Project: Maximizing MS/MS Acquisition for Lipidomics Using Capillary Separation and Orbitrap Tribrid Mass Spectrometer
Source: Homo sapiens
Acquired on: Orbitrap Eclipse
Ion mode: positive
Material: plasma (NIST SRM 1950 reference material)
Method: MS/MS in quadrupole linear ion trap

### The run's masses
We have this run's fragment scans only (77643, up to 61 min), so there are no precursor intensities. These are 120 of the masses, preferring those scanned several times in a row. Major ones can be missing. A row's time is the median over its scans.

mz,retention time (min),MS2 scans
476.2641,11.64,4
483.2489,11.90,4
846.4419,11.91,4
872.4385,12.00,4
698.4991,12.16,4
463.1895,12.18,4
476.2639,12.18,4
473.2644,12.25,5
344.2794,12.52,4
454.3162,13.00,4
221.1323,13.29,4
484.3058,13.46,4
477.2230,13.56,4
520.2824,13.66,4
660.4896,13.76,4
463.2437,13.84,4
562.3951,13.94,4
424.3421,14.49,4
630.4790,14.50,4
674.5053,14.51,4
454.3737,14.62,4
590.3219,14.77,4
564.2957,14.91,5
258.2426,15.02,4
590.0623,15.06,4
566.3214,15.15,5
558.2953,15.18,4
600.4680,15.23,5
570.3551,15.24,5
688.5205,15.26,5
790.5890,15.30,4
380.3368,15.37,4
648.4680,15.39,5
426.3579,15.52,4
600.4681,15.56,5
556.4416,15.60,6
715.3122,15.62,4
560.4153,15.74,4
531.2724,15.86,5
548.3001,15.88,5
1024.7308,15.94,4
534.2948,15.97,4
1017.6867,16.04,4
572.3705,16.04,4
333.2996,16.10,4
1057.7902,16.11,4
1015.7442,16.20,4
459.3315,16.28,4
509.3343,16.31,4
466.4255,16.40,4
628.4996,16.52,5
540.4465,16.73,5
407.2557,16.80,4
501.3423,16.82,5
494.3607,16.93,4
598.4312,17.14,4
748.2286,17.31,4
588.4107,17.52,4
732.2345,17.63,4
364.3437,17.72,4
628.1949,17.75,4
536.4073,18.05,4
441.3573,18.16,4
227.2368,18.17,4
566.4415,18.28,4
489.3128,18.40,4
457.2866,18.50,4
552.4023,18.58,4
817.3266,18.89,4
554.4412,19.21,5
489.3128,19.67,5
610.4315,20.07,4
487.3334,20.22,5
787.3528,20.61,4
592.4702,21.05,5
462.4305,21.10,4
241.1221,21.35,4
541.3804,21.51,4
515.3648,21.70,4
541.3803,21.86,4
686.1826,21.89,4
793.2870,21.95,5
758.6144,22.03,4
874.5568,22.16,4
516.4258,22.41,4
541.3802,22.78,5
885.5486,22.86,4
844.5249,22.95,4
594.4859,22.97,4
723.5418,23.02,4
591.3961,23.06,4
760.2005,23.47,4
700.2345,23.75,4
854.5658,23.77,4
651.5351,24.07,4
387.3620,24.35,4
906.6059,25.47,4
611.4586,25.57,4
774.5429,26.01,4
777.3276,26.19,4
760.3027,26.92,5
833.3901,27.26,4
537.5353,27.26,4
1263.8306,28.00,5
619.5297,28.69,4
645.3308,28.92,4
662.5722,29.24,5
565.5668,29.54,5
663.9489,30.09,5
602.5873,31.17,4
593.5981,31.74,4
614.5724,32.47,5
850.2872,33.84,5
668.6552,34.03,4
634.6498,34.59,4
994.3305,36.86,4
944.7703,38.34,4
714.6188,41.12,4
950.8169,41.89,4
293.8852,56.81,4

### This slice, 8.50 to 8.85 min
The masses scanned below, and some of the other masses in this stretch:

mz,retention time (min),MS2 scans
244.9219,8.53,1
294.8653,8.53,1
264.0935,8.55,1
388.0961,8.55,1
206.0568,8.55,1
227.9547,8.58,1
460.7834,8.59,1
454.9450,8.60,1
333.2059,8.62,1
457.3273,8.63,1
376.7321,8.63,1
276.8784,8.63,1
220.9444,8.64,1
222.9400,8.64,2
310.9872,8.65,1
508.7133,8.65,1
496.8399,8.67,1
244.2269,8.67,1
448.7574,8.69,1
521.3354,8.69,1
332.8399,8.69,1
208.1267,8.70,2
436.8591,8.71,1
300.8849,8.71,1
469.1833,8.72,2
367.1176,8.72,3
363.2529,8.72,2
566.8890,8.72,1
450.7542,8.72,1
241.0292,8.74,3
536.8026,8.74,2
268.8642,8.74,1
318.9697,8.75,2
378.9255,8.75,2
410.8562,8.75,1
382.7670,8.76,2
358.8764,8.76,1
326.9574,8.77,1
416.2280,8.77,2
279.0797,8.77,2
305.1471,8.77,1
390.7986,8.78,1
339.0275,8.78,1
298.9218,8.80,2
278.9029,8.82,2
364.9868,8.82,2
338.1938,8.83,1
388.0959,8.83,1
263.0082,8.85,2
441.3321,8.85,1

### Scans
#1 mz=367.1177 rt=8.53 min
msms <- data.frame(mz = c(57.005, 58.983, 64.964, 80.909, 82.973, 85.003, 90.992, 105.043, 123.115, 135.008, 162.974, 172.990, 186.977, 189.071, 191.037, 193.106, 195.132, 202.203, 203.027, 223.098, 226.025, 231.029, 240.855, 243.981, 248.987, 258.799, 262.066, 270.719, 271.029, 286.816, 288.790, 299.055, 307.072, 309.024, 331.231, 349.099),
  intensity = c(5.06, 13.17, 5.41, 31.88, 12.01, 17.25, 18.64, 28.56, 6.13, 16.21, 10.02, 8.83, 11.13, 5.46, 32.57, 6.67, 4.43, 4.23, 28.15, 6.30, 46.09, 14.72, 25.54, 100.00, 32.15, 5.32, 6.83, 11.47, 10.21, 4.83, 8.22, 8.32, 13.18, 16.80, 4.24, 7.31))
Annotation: Ion formula probably C21H19O6+. Much of the strong signal is not assigned to this ion.

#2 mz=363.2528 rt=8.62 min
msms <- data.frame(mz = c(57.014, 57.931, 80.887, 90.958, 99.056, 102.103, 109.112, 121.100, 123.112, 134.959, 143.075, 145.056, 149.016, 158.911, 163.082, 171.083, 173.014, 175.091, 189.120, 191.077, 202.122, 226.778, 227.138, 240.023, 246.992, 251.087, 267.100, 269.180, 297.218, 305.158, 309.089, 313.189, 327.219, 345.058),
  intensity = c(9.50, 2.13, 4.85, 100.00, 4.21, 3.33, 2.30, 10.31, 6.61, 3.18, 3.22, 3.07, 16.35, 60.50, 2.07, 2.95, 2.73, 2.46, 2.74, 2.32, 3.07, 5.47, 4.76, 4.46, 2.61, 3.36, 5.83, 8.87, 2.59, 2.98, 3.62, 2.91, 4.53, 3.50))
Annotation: Ion formula probably C22H35O4+. Much of the strong signal is not assigned to this ion.

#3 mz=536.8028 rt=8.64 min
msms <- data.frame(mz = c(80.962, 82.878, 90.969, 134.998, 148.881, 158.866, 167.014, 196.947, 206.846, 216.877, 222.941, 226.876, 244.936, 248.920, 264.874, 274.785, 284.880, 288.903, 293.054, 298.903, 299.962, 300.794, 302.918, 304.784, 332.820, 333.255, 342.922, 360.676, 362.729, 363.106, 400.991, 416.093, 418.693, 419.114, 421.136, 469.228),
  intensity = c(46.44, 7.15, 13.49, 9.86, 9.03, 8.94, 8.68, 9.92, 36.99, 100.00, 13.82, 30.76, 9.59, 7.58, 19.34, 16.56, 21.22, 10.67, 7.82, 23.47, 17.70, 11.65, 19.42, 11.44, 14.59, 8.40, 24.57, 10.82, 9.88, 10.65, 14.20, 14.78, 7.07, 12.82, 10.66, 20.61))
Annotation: Likely inorganic or metal-containing ion.

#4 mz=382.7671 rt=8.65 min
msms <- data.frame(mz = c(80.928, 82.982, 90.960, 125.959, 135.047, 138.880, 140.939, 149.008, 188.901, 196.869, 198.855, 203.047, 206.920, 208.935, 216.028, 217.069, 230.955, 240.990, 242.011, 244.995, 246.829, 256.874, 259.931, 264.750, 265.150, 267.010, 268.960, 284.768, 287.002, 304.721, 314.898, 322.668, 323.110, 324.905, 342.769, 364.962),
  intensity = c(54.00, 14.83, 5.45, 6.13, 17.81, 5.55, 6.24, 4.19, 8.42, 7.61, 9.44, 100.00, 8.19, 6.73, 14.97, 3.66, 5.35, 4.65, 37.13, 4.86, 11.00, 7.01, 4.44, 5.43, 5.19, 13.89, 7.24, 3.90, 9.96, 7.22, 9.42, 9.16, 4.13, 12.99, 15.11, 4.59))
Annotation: Likely inorganic or metal-containing ion.

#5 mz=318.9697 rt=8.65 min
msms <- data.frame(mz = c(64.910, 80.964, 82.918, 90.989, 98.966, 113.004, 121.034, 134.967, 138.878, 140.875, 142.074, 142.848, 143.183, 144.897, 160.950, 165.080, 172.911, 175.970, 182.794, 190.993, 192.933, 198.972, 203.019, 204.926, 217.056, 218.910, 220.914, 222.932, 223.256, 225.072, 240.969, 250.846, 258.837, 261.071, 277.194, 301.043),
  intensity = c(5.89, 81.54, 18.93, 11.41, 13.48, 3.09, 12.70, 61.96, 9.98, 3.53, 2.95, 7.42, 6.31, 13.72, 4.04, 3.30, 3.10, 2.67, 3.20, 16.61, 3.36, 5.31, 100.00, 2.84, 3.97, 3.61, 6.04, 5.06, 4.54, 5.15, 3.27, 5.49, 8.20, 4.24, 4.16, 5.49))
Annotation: Likely inorganic or metal-containing ion. This scan alone may not settle the call.

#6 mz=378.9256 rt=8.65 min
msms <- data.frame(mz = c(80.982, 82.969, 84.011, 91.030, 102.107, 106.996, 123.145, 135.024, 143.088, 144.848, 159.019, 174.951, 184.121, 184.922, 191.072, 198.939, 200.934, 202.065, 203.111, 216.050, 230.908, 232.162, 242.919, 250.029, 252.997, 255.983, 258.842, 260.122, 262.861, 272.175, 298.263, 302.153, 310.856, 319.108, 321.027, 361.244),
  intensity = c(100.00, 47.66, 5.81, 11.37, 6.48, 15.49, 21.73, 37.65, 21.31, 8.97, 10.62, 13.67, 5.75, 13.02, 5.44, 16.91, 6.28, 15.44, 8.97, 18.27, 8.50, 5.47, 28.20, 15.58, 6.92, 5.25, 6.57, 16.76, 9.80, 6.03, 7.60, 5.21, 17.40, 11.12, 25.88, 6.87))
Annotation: Likely inorganic or metal-containing ion. This scan alone may not settle the call.

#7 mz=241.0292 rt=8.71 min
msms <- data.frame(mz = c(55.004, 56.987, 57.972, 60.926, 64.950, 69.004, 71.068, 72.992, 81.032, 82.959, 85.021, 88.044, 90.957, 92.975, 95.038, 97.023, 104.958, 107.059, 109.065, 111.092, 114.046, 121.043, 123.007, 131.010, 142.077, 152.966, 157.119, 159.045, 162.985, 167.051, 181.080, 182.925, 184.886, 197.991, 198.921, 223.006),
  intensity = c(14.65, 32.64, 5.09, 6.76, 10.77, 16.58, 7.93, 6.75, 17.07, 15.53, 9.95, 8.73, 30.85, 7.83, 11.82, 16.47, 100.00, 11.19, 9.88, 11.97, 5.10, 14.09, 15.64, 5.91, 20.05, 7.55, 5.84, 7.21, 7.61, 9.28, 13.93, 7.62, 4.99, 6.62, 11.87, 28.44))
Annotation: Ion formula probably C12H10NaO2S+. This ion alone may not settle the call. Much of the strong signal is not assigned to this ion.

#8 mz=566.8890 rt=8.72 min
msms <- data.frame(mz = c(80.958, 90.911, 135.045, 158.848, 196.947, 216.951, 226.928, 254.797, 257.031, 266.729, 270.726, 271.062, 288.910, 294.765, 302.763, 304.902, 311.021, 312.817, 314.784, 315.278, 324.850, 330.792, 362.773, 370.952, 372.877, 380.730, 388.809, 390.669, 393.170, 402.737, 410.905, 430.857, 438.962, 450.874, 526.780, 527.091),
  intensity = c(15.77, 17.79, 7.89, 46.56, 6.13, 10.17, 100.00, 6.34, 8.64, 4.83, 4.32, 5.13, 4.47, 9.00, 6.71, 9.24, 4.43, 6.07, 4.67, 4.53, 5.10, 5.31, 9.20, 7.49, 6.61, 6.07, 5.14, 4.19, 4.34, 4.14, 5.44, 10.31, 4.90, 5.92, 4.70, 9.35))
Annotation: Likely salt cluster ion.

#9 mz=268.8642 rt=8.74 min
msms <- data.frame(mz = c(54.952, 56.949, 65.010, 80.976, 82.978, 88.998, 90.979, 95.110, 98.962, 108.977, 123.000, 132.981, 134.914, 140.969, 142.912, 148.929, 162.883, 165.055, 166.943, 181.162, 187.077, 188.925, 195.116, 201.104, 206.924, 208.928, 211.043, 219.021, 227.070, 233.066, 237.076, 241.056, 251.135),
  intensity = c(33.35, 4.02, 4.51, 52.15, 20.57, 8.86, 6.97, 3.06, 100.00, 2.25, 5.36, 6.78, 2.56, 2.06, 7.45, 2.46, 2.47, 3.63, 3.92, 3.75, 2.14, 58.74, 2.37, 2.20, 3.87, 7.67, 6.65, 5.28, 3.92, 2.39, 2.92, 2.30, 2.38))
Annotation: Likely inorganic or metal-containing ion.

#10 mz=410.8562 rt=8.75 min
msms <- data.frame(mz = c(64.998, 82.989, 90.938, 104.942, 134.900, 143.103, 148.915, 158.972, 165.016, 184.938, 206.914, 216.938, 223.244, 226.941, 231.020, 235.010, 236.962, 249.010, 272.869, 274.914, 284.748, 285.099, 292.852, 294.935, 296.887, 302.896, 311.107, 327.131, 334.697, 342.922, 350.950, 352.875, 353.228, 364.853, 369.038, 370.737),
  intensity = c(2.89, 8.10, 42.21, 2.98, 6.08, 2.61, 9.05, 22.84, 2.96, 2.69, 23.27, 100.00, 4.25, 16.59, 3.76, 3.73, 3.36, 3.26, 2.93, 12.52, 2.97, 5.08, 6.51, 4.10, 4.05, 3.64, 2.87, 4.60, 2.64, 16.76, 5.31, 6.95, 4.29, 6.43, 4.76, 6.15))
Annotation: Likely inorganic or metal-containing ion.

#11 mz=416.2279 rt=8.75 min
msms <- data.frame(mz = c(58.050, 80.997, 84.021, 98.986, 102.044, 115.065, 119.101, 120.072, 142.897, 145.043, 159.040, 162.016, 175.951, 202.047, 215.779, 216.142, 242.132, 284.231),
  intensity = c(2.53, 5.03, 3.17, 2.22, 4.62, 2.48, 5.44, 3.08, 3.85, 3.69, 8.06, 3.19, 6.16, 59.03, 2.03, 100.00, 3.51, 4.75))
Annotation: Composition C20H34NO8+; not identified further. This scan alone may not settle the call.

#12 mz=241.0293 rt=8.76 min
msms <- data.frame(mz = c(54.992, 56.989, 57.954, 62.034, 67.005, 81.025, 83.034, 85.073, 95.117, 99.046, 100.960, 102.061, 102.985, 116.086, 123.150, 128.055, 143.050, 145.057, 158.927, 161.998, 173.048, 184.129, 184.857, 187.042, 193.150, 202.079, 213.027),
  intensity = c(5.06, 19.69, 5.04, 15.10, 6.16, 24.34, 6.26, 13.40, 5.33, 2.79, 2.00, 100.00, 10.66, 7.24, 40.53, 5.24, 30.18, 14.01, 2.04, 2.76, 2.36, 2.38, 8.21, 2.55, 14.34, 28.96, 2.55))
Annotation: Ion formula probably C12H10NaO2S+. This ion alone may not settle the call. Much of the strong signal is not assigned to this ion.

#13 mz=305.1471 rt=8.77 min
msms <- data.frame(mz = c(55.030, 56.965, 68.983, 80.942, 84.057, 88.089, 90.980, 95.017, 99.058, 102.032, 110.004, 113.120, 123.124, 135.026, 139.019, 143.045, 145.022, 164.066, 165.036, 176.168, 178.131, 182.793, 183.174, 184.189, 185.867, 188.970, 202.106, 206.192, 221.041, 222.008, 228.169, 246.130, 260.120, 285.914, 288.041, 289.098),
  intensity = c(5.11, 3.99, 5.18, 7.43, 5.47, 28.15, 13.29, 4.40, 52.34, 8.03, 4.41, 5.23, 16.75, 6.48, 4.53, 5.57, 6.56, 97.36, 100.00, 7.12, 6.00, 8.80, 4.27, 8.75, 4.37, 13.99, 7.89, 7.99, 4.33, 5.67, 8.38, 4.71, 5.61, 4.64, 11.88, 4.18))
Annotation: Composition C14H22N2NaO4+; not identified further. This scan alone may not settle the call. Much of the strong signal is not assigned to this ion.

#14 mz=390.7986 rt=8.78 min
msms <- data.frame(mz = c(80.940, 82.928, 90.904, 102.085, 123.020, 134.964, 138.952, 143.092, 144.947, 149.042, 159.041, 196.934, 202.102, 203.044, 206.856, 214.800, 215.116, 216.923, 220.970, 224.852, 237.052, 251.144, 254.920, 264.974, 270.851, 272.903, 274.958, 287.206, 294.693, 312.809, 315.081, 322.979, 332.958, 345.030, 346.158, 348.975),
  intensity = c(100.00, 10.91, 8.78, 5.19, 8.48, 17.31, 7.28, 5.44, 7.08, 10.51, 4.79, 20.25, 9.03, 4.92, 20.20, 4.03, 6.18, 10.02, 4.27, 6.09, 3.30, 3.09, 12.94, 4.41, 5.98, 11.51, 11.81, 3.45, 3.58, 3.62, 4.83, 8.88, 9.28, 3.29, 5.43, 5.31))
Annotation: Likely inorganic or metal-containing ion.

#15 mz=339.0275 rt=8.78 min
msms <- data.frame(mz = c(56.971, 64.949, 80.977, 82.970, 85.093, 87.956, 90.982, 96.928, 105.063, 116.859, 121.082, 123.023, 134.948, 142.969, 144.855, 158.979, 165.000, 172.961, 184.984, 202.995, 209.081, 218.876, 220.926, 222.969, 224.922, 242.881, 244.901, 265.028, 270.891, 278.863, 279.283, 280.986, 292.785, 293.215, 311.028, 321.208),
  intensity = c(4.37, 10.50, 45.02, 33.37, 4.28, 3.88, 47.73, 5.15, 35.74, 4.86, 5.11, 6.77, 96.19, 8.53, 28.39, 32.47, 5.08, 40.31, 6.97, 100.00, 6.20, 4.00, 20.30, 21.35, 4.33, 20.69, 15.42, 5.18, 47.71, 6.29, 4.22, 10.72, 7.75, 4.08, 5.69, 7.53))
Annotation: Likely inorganic or metal-containing ion.

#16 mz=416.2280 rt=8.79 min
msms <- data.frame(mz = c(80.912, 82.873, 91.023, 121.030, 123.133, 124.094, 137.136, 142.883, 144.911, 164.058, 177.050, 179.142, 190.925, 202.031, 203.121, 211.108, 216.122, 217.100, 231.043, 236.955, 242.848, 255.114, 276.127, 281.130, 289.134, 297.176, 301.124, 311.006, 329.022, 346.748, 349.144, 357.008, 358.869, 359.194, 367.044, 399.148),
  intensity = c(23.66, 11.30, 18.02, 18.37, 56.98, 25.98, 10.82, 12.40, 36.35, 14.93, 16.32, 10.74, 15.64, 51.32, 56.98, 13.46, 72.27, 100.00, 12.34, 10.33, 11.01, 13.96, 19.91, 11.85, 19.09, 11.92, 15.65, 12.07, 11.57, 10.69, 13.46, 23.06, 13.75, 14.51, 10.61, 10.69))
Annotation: Composition C20H34NO8+; not identified further. This scan alone may not settle the call. Much of the strong signal is not assigned to this ion.

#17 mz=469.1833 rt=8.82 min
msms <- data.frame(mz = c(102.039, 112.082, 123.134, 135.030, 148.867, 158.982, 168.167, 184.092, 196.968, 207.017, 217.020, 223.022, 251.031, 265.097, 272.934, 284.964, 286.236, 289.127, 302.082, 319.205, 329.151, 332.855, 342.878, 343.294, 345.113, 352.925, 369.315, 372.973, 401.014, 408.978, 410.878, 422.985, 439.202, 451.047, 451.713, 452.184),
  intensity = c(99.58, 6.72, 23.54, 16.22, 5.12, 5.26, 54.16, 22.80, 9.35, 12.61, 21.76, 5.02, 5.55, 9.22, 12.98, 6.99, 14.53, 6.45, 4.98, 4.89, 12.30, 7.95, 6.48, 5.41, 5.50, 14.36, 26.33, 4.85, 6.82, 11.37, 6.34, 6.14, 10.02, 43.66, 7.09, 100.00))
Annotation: Ion formula probably C24H30NaO8+.

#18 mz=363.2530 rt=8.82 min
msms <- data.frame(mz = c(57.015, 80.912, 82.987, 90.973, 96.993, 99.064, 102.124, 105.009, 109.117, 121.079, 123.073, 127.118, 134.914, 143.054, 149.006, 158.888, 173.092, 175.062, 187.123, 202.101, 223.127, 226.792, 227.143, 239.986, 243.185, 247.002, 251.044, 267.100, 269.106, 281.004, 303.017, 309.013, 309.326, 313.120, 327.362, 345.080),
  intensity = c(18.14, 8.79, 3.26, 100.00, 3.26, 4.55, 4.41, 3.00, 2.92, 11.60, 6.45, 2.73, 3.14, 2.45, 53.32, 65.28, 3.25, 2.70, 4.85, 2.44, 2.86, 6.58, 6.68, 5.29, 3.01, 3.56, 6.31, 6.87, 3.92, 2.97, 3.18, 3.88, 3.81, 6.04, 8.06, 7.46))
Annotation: Ion formula probably C22H35O4+. Much of the strong signal is not assigned to this ion.

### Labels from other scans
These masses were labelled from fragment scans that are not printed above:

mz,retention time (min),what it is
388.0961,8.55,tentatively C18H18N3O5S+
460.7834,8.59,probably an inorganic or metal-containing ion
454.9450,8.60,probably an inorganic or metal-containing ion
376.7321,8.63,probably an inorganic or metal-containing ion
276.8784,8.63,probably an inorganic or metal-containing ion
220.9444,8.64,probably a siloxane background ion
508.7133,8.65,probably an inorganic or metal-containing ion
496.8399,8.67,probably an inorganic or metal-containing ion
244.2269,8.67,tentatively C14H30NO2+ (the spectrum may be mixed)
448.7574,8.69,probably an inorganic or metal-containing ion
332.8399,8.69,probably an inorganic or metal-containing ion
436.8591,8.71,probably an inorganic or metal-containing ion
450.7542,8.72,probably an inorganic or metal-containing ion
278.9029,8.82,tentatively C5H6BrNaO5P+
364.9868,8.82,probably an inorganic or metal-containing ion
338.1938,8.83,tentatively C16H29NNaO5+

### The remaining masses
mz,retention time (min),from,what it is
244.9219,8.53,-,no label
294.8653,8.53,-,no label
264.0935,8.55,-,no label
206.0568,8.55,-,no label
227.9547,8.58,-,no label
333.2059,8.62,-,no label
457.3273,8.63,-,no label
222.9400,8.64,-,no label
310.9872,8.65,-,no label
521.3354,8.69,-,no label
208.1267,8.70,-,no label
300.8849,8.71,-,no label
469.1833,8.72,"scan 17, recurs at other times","tentatively C24H30NaO8+ (perhaps background, or a peak's tail)"
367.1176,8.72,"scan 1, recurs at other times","tentatively C21H19O6+ (the spectrum may be mixed) (perhaps background, or a peak's tail)"
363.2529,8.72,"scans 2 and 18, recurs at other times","tentatively C22H35O4+ (the spectrum may be mixed) (perhaps background, or a peak's tail)"
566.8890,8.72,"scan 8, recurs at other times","probably a salt cluster ion (perhaps background, or a peak's tail)"
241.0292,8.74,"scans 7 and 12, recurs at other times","tentatively C12H10NaO2S+ (the spectrum may be mixed) (perhaps background, or a peak's tail)"
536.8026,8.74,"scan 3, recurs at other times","probably an inorganic or metal-containing ion (perhaps background, or a peak's tail)"
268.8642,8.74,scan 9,probably an inorganic or metal-containing ion
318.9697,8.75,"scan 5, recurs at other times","probably an inorganic or metal-containing ion (perhaps background, or a peak's tail)"
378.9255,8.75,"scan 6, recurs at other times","probably an inorganic or metal-containing ion (perhaps background, or a peak's tail)"
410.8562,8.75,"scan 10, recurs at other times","probably an inorganic or metal-containing ion (perhaps background, or a peak's tail)"
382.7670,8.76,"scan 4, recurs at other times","probably an inorganic or metal-containing ion (perhaps background, or a peak's tail)"
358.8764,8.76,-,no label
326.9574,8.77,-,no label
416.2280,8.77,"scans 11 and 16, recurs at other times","probably C20H34NO8+ (perhaps background, or a peak's tail)"
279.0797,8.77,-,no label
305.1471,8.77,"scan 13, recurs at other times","probably C14H22N2NaO4+ (the spectrum may be mixed) (perhaps background, or a peak's tail)"
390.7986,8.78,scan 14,probably an inorganic or metal-containing ion
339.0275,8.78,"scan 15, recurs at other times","probably an inorganic or metal-containing ion (perhaps background, or a peak's tail)"
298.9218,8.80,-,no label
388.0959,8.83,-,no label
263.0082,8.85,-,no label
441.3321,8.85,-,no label